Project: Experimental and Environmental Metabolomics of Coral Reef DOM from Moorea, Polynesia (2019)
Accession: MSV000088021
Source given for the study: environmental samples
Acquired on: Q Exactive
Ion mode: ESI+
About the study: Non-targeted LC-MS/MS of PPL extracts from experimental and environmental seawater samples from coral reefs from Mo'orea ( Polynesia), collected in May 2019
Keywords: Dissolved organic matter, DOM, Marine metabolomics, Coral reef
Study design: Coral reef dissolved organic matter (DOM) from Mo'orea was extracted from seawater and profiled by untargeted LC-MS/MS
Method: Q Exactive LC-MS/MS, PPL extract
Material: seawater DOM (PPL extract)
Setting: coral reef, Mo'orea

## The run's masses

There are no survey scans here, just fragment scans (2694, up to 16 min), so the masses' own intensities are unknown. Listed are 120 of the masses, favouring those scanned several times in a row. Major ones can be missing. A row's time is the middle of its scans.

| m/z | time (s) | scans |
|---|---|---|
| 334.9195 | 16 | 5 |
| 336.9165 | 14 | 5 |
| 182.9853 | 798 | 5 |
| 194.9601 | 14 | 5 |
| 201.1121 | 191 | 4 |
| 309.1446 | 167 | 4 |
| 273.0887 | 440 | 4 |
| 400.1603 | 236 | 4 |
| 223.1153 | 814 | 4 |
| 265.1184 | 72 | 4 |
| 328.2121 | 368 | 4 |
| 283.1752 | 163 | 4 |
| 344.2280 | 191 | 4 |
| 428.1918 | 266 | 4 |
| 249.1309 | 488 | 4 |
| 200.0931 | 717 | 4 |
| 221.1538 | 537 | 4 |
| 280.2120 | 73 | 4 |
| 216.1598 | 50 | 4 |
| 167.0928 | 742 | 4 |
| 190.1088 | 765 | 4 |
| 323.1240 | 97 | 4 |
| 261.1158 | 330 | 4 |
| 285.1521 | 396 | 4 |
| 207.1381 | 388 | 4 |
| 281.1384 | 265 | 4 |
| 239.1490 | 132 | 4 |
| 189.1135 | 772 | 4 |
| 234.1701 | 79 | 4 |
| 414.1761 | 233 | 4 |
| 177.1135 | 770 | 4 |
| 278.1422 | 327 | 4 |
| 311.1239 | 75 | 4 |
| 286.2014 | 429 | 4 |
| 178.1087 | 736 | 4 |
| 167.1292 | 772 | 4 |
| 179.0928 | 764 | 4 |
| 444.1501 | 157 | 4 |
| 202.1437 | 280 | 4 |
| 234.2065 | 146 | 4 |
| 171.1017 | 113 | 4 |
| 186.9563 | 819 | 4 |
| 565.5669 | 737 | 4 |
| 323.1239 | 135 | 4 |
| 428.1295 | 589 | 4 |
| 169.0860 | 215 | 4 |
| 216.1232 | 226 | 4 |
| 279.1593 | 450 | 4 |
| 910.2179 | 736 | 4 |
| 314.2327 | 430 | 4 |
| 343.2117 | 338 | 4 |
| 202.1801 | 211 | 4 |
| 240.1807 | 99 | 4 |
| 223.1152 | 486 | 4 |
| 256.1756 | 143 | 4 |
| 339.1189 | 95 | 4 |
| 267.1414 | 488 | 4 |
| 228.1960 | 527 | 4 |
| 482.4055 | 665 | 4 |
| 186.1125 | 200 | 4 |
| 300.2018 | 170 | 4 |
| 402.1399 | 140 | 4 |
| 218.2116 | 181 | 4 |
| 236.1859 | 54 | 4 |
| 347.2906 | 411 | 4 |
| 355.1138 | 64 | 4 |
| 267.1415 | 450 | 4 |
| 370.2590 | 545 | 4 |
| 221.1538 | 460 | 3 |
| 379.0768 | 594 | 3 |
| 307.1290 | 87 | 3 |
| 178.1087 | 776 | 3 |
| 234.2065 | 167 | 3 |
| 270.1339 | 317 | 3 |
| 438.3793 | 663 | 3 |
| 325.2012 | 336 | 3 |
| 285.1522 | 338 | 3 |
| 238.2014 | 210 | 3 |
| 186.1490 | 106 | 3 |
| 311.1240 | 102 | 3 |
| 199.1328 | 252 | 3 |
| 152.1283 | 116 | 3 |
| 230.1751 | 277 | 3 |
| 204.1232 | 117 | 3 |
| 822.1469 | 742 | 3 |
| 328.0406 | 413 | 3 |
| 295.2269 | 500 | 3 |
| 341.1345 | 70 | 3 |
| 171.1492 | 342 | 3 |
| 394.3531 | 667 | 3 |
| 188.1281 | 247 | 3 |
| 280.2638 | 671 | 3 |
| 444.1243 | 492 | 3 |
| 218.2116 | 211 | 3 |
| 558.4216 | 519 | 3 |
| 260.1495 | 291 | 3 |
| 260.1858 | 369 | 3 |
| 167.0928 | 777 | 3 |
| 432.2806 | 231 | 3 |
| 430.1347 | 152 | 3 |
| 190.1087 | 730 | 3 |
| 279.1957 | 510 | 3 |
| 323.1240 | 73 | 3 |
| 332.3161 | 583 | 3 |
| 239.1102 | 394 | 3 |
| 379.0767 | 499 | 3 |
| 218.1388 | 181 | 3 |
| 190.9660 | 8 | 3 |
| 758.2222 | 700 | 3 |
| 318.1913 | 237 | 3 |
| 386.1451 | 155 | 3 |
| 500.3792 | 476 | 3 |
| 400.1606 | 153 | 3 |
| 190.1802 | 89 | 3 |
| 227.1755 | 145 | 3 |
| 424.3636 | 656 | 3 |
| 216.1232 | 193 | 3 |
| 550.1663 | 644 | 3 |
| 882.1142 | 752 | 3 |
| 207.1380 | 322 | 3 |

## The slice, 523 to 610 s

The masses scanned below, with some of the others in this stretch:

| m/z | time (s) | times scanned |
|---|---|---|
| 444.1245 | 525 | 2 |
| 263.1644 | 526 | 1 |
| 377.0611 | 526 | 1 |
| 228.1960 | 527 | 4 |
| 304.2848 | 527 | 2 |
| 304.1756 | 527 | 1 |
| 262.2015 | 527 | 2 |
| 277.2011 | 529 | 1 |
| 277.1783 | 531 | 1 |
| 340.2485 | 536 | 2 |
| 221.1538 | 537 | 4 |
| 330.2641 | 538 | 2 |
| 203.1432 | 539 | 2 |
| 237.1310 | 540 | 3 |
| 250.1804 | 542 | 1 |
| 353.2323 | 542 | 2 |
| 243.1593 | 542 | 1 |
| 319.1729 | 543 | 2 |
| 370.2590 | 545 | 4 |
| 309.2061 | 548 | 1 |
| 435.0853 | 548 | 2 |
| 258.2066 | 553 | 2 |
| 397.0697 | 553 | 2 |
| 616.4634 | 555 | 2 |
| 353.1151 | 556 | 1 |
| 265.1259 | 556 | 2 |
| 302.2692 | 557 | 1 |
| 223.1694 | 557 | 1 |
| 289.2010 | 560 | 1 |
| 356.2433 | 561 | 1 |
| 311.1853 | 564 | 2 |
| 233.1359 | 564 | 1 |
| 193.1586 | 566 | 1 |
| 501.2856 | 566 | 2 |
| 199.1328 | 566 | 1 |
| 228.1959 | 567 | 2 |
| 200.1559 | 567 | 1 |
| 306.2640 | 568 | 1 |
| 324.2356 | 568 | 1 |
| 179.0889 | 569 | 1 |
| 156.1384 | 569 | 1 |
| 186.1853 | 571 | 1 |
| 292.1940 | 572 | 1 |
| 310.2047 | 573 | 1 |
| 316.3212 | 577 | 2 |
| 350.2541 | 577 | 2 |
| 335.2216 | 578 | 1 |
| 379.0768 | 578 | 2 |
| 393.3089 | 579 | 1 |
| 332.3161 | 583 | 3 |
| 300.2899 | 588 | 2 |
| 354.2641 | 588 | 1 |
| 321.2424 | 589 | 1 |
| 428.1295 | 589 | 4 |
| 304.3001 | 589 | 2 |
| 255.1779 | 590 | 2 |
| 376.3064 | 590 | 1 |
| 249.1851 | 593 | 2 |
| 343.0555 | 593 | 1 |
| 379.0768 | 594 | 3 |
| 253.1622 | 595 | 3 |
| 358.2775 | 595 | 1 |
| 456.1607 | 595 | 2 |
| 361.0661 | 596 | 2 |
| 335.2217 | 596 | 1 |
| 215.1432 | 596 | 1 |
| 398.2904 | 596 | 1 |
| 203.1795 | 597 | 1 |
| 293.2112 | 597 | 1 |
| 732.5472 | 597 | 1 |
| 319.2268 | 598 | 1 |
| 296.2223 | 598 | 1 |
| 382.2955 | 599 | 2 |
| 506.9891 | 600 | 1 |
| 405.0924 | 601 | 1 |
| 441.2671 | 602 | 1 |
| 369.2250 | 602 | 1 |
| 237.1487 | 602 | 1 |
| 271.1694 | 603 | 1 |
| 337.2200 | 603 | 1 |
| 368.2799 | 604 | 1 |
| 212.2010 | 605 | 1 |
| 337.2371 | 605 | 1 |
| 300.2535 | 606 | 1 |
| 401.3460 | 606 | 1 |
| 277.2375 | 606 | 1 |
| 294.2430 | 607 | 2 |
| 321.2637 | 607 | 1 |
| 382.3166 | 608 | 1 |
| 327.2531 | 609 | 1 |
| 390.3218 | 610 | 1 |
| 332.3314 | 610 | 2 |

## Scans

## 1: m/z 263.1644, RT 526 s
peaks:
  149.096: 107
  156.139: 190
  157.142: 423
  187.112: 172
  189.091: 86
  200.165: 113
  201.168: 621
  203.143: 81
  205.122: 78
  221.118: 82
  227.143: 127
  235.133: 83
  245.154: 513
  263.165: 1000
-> The ion is C16H23O3+. Confidence 1.00.
Peaks: 149.096: C10H13O+; 187.112: C13H15O+ (loss of C3H8O2); 189.091: C12H13O2+ (loss of C4H10O); 203.143: C14H19O+ (loss of C2H4O2); 205.122: C13H17O2+ (loss of C3H6O); 221.118: C13H17O3+ (loss of C3H6); 227.143: C16H19O+ (loss of 2 H2O); 235.133: C14H19O3+ (loss of C2H4); 245.154: C16H21O2+ (loss of H2O); 263.165: C16H23O3+ precursor

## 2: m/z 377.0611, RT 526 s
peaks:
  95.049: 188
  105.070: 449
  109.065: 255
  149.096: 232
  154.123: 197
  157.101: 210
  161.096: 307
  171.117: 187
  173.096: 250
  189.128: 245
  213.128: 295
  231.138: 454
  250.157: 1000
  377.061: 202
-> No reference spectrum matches. No formula scored well. By mass alone: 171.117 C13H15+, 157.101 C12H13+, 154.123 C9H16NO+, 149.096 C10H13O+, 109.065 C7H9O+, 105.070 C8H9+, 95.049 C6H7O+.

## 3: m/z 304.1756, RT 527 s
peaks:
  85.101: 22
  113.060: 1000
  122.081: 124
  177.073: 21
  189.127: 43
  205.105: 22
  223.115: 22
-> Tentatively C=C(C)C(=O)OCCOCCOCCOC(=O)C(=C)C or a related isomer (C14H22O6, [M+NH4]+). Confidence 0.50. Class: Carboxylic acids and derivatives.
Chance of each structure for C14H22O6 [M+NH4]+: C=C(C)C(=O)OCCOCCOCCOC(=O)C(=C)C, p=0.42; not listed, p=0.58
Peaks: 113.060: C6H9O2+; 189.127: C13H17O+

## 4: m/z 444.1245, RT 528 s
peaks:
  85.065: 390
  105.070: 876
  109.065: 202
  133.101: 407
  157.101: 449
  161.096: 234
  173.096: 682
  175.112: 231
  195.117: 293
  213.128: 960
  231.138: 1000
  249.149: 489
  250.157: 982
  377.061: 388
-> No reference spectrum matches. Formula candidates: C17H22N3O11+, score 0.19. By mass alone: 157.101 C12H13+, 109.065 C7H9O+, 105.070 C8H9+, 85.065 C5H9O+.

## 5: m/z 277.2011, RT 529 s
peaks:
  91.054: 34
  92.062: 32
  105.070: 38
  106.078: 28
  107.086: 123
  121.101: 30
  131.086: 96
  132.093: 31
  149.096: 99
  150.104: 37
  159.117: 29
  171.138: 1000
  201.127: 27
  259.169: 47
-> Ion formula probably C14H29O5+. Confidence 0.54.
Chance of each structure for C14H28O5 [M+H]+: 2-[2-(2-hydroxyethoxy)ethoxy]ethyl 2-ethylhexanoate, CCCCC(CC)C(=O)OCCOCCOCCO, p=0.20; 2-[2-(2-hydroxyethoxy)ethoxy]ethyl octanoate, CCCCCCCC(=O)OCCOCCOCCO, p=0.11; not listed, p=0.69
Peaks: 107.086: C8H11+; 131.086: C10H11+; 149.096: C10H13O+; 171.138: C10H19O2+

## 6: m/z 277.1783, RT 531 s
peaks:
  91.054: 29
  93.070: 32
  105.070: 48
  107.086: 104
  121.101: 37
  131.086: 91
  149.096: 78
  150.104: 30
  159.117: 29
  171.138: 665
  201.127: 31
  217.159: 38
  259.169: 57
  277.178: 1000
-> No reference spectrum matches. No formula scored well. By mass alone: 171.138 C10H19O2+, 149.096 C10H13O+, 131.086 C10H11+, 107.086 C8H11+, 105.070 C8H9+.

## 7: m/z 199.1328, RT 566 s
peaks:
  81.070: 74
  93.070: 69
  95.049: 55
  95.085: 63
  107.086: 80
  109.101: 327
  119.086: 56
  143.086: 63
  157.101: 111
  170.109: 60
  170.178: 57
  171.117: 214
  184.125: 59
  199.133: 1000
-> Likely formula C11H18O3 ([M+H]+, ion C11H19O3+). Confidence 0.88.
Peaks: 81.070: C6H9+; 93.070: C7H9+; 95.049: C6H7O+; 95.085: C7H11+; 107.086: C8H11+ (loss of C3H8O3); 109.101: C8H13+ (loss of C3H6O3); 119.086: C9H11+; 199.133: C11H19O3+ precursor

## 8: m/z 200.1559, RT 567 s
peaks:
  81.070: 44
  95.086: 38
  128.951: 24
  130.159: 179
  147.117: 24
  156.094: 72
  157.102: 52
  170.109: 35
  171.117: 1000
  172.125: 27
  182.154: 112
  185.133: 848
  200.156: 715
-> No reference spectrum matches. No formula scored well. By mass alone: 171.117 C13H15+, 157.102 C12H13+.

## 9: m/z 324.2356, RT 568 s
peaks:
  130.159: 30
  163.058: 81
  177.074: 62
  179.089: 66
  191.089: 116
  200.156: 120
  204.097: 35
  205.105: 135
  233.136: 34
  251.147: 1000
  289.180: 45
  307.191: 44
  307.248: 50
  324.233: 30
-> Ion formula probably C19H34NOS+. Confidence 0.56.
Peaks: 163.058: C10H11S+; 177.074: C11H13S+; 179.089: C11H15S+; 251.147: C15H23OS+ (loss of C4H11N); 324.233: C19H34NOS+ precursor

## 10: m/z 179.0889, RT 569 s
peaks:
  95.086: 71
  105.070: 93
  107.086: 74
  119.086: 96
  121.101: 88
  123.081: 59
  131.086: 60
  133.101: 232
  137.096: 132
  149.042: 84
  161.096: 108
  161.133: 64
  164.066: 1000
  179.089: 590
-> Ion formula probably C11H15S+. Confidence 0.72.
Peaks: 95.086: C7H11+ (loss of C4H4S); 105.070: C8H9+ (loss of C3H6S); 107.086: C8H11+ (loss of C3H4S); 119.086: C9H11+ (loss of C2H4S); 131.086: C10H11+ (loss of CH4S); 149.042: C9H9S+ (loss of C2H6); 164.066: C10H12S+•; 179.089: C11H15S+ precursor

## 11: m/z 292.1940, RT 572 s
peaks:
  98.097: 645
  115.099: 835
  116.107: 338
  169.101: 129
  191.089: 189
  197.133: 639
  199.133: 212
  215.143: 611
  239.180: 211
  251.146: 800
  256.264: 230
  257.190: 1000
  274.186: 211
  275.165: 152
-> The ion is C14H30NO3S+. Much of the strong signal is not assigned to this ion.

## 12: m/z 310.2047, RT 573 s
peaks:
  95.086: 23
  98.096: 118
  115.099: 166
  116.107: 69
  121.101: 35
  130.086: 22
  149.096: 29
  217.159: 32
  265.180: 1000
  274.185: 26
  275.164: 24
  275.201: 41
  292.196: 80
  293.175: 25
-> Ion formula probably C14H32NO4S+. This scan alone may not settle the call. Much of the strong signal is not assigned to this ion.

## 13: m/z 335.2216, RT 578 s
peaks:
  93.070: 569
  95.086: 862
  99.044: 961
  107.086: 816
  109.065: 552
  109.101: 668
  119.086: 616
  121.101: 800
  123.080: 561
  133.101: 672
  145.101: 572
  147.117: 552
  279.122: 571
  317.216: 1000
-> Likely formula C20H30O4 ([M+H]+, ion C20H31O4+). Confidence 0.71.
Peaks: 93.070: C7H9+; 95.086: C7H11+; 99.044: C5H7O2+; 107.086: C8H11+; 109.065: C7H9O+; 109.101: C8H13+; 119.086: C9H11+; 145.101: C11H13+; 147.117: C11H15+

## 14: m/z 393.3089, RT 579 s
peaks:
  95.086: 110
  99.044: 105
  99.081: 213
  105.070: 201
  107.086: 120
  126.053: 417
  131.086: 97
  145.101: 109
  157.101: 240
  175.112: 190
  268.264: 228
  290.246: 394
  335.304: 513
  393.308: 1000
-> Tentatively Myristamidopropyl betaine, CCCCCCCCCCCCCC(=O)NCCC[N+](C)(C)CC(=O)[O-] or a related isomer (C21H42N2O3, [M+Na]+). Confidence 0.64. Class: Carboxylic acids and derivatives.
Peaks: 95.086: C7H11+; 99.044: C5H7O2+; 99.081: C6H11O+; 105.070: C8H9+; 107.086: C8H11+; 126.053: C4H9NNaO2+; 131.086: C10H11+; 145.101: C11H13+; 157.101: C12H13+; 175.112: C12H15O+; 268.264: C17H34NO+; 290.246: C17H33NNaO+; 335.304: C19H40N2NaO+ (loss of C2H2O2); 393.308: C21H42N2NaO3+ precursor

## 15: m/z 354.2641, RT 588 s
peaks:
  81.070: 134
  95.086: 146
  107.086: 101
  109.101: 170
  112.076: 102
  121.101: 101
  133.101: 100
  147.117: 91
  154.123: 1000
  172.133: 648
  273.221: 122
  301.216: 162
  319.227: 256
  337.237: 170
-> The ion is C20H36NO4+. Confidence 1.00.
Peaks: 81.070: C6H9+; 95.086: C7H11+; 107.086: C8H11+; 109.101: C8H13+; 147.117: C11H15+; 154.123: C9H16NO+; 172.133: C9H18NO2+; 273.221: C19H29O+; 301.216: C20H29O2+ (loss of 2 H2O + NH3); 319.227: C20H31O3+ (loss of H2O + NH3); 337.237: C20H33O4+ (loss of NH3)

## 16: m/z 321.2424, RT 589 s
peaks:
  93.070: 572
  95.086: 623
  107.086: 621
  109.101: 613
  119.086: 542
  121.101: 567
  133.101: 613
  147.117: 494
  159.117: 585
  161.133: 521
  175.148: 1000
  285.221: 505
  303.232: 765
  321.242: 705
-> Likely formula C20H32O3 ([M+H]+, ion C20H33O3+). Confidence 0.82. Class: Prenol lipids.
Peaks: 93.070: C7H9+; 95.086: C7H11+; 107.086: C8H11+; 109.101: C8H13+; 119.086: C9H11+; 147.117: C11H15+; 159.117: C12H15+; 161.133: C12H17+; 175.148: C13H19+; 285.221: C20H29O+ (loss of 2 H2O); 303.232: C20H31O2+ (loss of H2O); 321.242: C20H33O3+ precursor

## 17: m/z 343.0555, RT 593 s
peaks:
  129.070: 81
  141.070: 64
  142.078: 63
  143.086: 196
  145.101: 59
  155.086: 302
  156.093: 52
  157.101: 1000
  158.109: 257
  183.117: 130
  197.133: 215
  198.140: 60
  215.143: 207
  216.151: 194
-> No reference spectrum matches. Formula candidates: C19H16ClO2S+, score 0.64. Top candidate: [M+H]+ of C19H15ClO2S. If C19H16ClO2S+: peaks explained: 157.101 C12H13+, 155.086 C12H11+, 145.101 C11H13+, 143.086 C11H11+, 141.070 C11H9+, 129.070 C10H9+.

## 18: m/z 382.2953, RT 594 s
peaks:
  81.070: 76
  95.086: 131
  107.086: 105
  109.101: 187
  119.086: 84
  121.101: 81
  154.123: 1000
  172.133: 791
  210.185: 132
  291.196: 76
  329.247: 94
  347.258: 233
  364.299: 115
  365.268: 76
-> The ion is C22H40NO4+. Confidence 1.00.
Peaks: 81.070: C6H9+; 95.086: C7H11+; 107.086: C8H11+; 109.101: C8H13+; 119.086: C9H11+; 154.123: C9H16NO+; 172.133: C9H18NO2+; 210.185: C13H24NO+; 329.247: C22H33O2+ (loss of 2 H2O + NH3); 347.258: C22H35O3+ (loss of H2O + NH3); 365.268: C22H37O4+ (loss of NH3)

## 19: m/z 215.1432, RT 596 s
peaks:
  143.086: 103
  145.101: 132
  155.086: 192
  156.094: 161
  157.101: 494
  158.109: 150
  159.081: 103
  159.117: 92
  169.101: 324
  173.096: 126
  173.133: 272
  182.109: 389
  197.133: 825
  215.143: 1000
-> The ion is C15H19O+. Confidence 1.00. Class: Prenol lipids.
Peaks: 143.086: C11H11+ (loss of C4H8O); 145.101: C11H13+ (loss of C4H6O); 155.086: C12H11+ (loss of C3H8O); 156.094: C12H12+•; 157.101: C12H13+ (loss of C3H6O); 158.109: C12H14+•; 159.081: C11H11O+ (loss of C4H8); 159.117: C12H15+ (loss of C3H4O); 169.101: C13H13+ (loss of C2H6O); 173.096: C12H13O+ (loss of C3H6); 173.133: C13H17+ (loss of C2H2O); 182.109: C14H14+•; 197.133: C15H17+ (loss of H2O); 215.143: C15H19O+ precursor

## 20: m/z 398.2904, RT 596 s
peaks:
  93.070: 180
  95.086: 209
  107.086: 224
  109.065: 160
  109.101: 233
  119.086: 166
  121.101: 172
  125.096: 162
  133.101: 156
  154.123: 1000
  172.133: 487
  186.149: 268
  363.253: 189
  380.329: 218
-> Ion formula probably C22H40NO5+. Confidence 0.59.
Peaks: 93.070: C7H9+; 95.086: C7H11+; 107.086: C8H11+; 109.065: C7H9O+; 109.101: C8H13+; 119.086: C9H11+; 125.096: C8H13O+; 154.123: C9H16NO+; 172.133: C9H18NO2+; 186.149: C10H20NO2+; 363.253: C22H35O4+ (loss of H2O + NH3)

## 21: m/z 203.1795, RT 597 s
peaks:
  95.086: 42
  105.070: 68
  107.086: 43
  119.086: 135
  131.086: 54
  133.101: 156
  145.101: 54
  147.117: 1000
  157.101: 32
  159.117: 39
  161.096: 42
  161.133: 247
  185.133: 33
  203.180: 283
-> The ion is C15H23+. Confidence 1.00.
Peaks: 95.086: C7H11+; 105.070: C8H9+ (loss of C7H14); 107.086: C8H11+ (loss of C7H12); 119.086: C9H11+ (loss of C6H12); 131.086: C10H11+ (loss of C5H12); 145.101: C11H13+ (loss of C4H10); 147.117: C11H15+ (loss of C4H8); 161.133: C12H17+ (loss of C3H6); 203.180: C15H23+ precursor

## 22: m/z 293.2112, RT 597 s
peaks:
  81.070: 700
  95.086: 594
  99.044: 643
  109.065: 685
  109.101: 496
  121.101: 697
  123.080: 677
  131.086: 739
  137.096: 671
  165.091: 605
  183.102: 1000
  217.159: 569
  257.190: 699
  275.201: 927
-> The ion is C18H29O3+. Confidence 1.00.
Peaks: 81.070: C6H9+; 95.086: C7H11+; 99.044: C5H7O2+; 109.065: C7H9O+; 109.101: C8H13+; 131.086: C10H11+; 137.096: C9H13O+; 165.091: C10H13O2+; 183.102: C10H15O3+; 217.159: C15H21O+ (loss of C3H8O2); 257.190: C18H25O+ (loss of 2 H2O); 275.201: C18H27O2+ (loss of H2O)

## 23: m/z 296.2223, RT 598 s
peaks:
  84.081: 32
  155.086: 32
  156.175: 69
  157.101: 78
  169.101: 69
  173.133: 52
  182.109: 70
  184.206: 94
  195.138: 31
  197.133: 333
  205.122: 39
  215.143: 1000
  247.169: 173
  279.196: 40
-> Likely formula C17H26O3 ([M+NH4]+, ion C17H30NO3+). Confidence 0.93.
Peaks: 156.175: C10H22N+; 157.101: C12H13+; 184.206: C12H26N+; 197.133: C15H17+; 215.143: C15H19O+; 247.169: C16H23O2+; 279.196: C17H27O3+ (loss of NH3)

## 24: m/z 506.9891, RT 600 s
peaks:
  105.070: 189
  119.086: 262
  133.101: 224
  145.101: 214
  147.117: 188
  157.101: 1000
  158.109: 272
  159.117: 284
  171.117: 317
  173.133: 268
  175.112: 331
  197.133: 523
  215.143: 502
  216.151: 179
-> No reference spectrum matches. No formula scored well. By mass alone: 173.133 C13H17+, 171.117 C13H15+, 159.117 C12H15+, 157.101 C12H13+, 147.117 C11H15+, 145.101 C11H13+, 119.086 C9H11+, 105.070 C8H9+.

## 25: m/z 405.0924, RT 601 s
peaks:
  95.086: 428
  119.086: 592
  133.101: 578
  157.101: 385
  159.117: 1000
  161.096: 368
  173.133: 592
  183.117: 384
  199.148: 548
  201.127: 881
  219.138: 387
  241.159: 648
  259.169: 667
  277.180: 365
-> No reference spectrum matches. No formula scored well. By mass alone: 173.133 C13H17+, 159.117 C12H15+, 157.101 C12H13+, 119.086 C9H11+, 95.086 C7H11+.

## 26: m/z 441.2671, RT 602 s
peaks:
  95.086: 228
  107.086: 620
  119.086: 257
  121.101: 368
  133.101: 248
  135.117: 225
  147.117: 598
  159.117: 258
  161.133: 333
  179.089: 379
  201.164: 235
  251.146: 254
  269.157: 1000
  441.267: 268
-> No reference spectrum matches. No formula scored well. By mass alone: 161.133 C12H17+, 159.117 C12H15+, 147.117 C11H15+, 135.117 C10H15+, 119.086 C9H11+, 107.086 C8H11+, 95.086 C7H11+.

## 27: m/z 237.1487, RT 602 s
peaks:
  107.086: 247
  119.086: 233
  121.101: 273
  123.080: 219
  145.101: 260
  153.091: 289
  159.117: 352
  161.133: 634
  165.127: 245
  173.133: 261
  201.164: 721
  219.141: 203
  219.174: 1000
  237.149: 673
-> The ion is C14H21O3+. Confidence 1.00.
Peaks: 107.086: C8H11+; 119.086: C9H11+; 145.101: C11H13+ (loss of C3H8O3); 153.091: C9H13O2+ (loss of C5H8O); 159.117: C12H15+ (loss of C2H6O3); 161.133: C12H17+ (loss of C2H4O3); 165.127: C11H17O+ (loss of C3H4O2); 173.133: C13H17+ (loss of CH2O2 + H2O); 237.149: C14H21O3+ precursor

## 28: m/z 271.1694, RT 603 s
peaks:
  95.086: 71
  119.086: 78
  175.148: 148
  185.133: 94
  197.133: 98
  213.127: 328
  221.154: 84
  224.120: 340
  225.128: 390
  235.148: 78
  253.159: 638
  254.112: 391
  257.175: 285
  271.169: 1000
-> The ion is C18H23O2+. Confidence 1.00.
Peaks: 95.086: C7H11+; 119.086: C9H11+; 175.148: C13H19+ (loss of C5H4O2); 185.133: C14H17+ (loss of C4H6O2); 197.133: C15H17+ (loss of C3H6O2); 213.127: C15H17O+ (loss of C3H6O); 221.154: C14H21O2+ (loss of C4H2); 224.120: C16H16O+•; 225.128: C16H17O+ (loss of C2H6O); 235.148: C18H19+ (loss of 2 H2O); 253.159: C18H21O+ (loss of H2O); 271.169: C18H23O2+ precursor

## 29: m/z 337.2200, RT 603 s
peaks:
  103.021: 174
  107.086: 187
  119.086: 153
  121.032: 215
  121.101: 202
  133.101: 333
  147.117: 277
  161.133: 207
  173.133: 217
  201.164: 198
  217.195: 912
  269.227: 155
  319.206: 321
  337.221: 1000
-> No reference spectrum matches. No formula scored well. By mass alone: 173.133 C13H17+, 161.133 C12H17+, 147.117 C11H15+, 119.086 C9H11+, 107.086 C8H11+.

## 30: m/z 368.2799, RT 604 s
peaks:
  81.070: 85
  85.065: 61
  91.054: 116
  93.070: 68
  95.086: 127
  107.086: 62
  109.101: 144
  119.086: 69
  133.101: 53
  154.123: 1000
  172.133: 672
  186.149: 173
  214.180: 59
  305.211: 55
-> The ion is C21H38NO4+. Confidence 0.99.
Peaks: 81.070: C6H9+; 85.065: C5H9O+; 91.054: C7H7+; 93.070: C7H9+; 95.086: C7H11+; 107.086: C8H11+; 109.101: C8H13+; 119.086: C9H11+; 154.123: C9H16NO+; 172.133: C9H18NO2+; 186.149: C10H20NO2+; 214.180: C12H24NO2+; 305.211: C19H29O3+

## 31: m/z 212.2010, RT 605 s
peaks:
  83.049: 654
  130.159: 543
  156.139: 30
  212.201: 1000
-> Likely formula C13H25NO ([M+H]+, ion C13H26NO+). Confidence 0.99.
Chance of each structure for C13H25NO [M+H]+: CCCCCCCCNC(=O)C=C(C)C (in silico), p=0.14; N,N-dibutyl-3-methylbut-2-enamide, CCCCN(CCCC)C(=O)C=C(C)C, p=0.07; not listed, p=0.79
Peaks: 83.049: C5H7O+; 130.159: C8H20N+ (loss of C5H6O); 156.139: C9H18NO+ (loss of C4H8); 212.201: C13H26NO+ precursor

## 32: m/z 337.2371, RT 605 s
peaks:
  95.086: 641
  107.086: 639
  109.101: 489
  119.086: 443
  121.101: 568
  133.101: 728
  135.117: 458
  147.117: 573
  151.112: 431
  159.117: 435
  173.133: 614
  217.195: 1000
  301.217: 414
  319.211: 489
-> The ion is C20H33O4+. Confidence 1.00.
Peaks: 95.086: C7H11+; 107.086: C8H11+; 109.101: C8H13+; 119.086: C9H11+; 135.117: C10H15+; 147.117: C11H15+; 151.112: C10H15O+; 159.117: C12H15+; 173.133: C13H17+; 217.195: C16H25+; 301.217: C20H29O2+ (loss of 2 H2O)

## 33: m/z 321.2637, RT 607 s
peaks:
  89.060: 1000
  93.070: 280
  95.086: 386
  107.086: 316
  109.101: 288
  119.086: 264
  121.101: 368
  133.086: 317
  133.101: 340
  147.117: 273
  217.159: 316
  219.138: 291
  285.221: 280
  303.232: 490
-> Likely formula C17H36O5 ([M+H]+, ion C17H37O5+). Confidence 0.98.
Chance of each structure for C17H36O5 [M+H]+: 2-[2-[2-(2-nonoxyethoxy)ethoxy]ethoxy]ethanol, CCCCCCCCCOCCOCCOCCOCCO, p=0.18; not listed, p=0.82
Peaks: 93.070: C7H9+; 95.086: C7H11+; 107.086: C8H11+; 109.101: C8H13+; 119.086: C9H11+; 147.117: C11H15+

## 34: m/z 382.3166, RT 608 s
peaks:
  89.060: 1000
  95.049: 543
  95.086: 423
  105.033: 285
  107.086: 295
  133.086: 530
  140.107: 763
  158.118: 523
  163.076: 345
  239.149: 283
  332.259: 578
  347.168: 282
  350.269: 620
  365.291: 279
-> The ion is C19H44NO6+. Confidence 1.00. Class: Organooxygen compounds.
Peaks: 89.060: C4H9O2+; 95.049: C6H7O+; 95.086: C7H11+; 105.033: C7H5O+; 107.086: C8H11+; 158.118: C8H16NO2+; 239.149: C10H23O6+

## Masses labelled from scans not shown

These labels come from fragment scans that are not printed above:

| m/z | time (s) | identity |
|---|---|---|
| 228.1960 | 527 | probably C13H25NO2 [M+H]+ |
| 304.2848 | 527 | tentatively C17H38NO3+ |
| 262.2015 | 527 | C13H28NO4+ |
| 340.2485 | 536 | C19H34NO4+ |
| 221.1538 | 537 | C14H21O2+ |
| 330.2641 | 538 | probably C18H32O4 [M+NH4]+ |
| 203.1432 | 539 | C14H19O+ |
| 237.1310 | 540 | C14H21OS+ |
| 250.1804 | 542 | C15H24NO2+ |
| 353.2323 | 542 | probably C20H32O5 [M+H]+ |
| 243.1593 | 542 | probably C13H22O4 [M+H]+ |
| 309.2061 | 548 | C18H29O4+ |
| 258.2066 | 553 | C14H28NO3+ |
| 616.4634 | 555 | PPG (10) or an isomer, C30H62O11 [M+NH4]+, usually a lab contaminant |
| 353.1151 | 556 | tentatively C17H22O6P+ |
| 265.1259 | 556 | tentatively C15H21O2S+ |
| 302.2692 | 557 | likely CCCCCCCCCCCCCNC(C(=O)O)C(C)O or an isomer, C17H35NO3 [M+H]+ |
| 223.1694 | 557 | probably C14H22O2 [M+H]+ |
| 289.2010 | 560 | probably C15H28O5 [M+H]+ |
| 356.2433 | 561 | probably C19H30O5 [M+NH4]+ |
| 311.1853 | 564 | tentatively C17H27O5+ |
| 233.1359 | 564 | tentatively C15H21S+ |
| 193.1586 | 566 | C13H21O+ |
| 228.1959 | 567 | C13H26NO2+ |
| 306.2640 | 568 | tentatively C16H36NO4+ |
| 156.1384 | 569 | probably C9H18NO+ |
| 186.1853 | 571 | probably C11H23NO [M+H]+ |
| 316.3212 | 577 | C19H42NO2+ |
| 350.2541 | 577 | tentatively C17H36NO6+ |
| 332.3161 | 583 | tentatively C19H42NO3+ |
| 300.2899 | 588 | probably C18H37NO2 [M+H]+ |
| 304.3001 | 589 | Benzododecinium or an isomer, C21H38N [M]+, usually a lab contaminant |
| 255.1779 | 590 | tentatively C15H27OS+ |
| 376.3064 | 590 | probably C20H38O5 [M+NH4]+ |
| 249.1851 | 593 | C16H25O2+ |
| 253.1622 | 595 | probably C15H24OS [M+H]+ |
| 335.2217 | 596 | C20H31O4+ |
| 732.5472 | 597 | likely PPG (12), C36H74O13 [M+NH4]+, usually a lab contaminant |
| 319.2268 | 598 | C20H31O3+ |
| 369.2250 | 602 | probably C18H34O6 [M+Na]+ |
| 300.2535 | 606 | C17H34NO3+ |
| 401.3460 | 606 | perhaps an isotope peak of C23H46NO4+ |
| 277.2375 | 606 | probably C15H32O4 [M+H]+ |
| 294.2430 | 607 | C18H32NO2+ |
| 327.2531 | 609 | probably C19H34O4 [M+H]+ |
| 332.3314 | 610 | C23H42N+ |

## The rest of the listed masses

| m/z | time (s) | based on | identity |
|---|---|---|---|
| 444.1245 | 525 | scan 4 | unassigned |
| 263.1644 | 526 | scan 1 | C16H23O3+ |
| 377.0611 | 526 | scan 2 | unassigned |
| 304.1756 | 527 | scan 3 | tentatively C=C(C)C(=O)OCCOCCOCCOC(=O)C(=C)C or an isomer, C14H22O6 [M+NH4]+, usually a lab contaminant |
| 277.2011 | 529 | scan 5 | tentatively C14H29O5+ |
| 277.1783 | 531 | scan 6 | unassigned |
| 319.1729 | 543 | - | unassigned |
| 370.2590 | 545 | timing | probably [M+NH4]+ of the molecule that gives 353.2323 (C20H32O5) |
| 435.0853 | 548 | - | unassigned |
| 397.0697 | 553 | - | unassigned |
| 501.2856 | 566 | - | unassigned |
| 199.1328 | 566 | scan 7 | probably C11H18O3 [M+H]+ |
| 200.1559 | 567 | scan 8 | unassigned |
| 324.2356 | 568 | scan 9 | tentatively C19H34NOS+ |
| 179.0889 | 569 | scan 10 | tentatively C11H15S+ |
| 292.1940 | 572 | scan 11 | probably C14H30NO3S+ (the spectrum may be mixed) |
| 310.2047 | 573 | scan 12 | tentatively C14H32NO4S+ (the spectrum may be mixed) |
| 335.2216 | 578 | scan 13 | probably C20H30O4 [M+H]+ |
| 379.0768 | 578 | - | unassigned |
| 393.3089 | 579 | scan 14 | tentatively Myristamidopropyl betaine or an isomer, C21H42N2O3 [M+Na]+, usually a lab contaminant |
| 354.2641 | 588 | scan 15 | C20H36NO4+ |
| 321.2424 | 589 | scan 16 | probably C20H32O3 [M+H]+ |
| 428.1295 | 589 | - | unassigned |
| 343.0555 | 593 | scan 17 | unassigned |
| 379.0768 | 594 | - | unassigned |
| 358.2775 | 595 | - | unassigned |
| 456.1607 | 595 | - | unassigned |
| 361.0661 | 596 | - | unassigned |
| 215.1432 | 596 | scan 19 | C15H19O+ |
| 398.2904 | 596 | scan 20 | tentatively C22H40NO5+ |
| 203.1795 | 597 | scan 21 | C15H23+ |
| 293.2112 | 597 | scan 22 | C18H29O3+ |
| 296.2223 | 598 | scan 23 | probably C17H26O3 [M+NH4]+ |
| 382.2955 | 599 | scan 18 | C22H40NO4+ |
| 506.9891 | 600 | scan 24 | unassigned |
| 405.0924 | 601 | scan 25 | unassigned |
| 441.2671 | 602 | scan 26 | unassigned |
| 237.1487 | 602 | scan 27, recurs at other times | C14H21O3+ (perhaps background, or a peak's tail) |
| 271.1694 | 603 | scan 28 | C18H23O2+ |
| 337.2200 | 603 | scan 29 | unassigned |
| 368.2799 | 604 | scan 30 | C21H38NO4+ |
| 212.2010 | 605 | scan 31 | probably C13H25NO [M+H]+ |
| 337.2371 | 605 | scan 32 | C20H33O4+ |
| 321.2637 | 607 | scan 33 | probably C17H36O5 [M+H]+ |
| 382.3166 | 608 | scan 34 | C19H44NO6+ |
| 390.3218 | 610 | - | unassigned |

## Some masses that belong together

- At 542 s, 2 masses probably come from one molecule, C20H32O5: 353.2323 [M+H]+ and 370.2590 [M+NH4]+.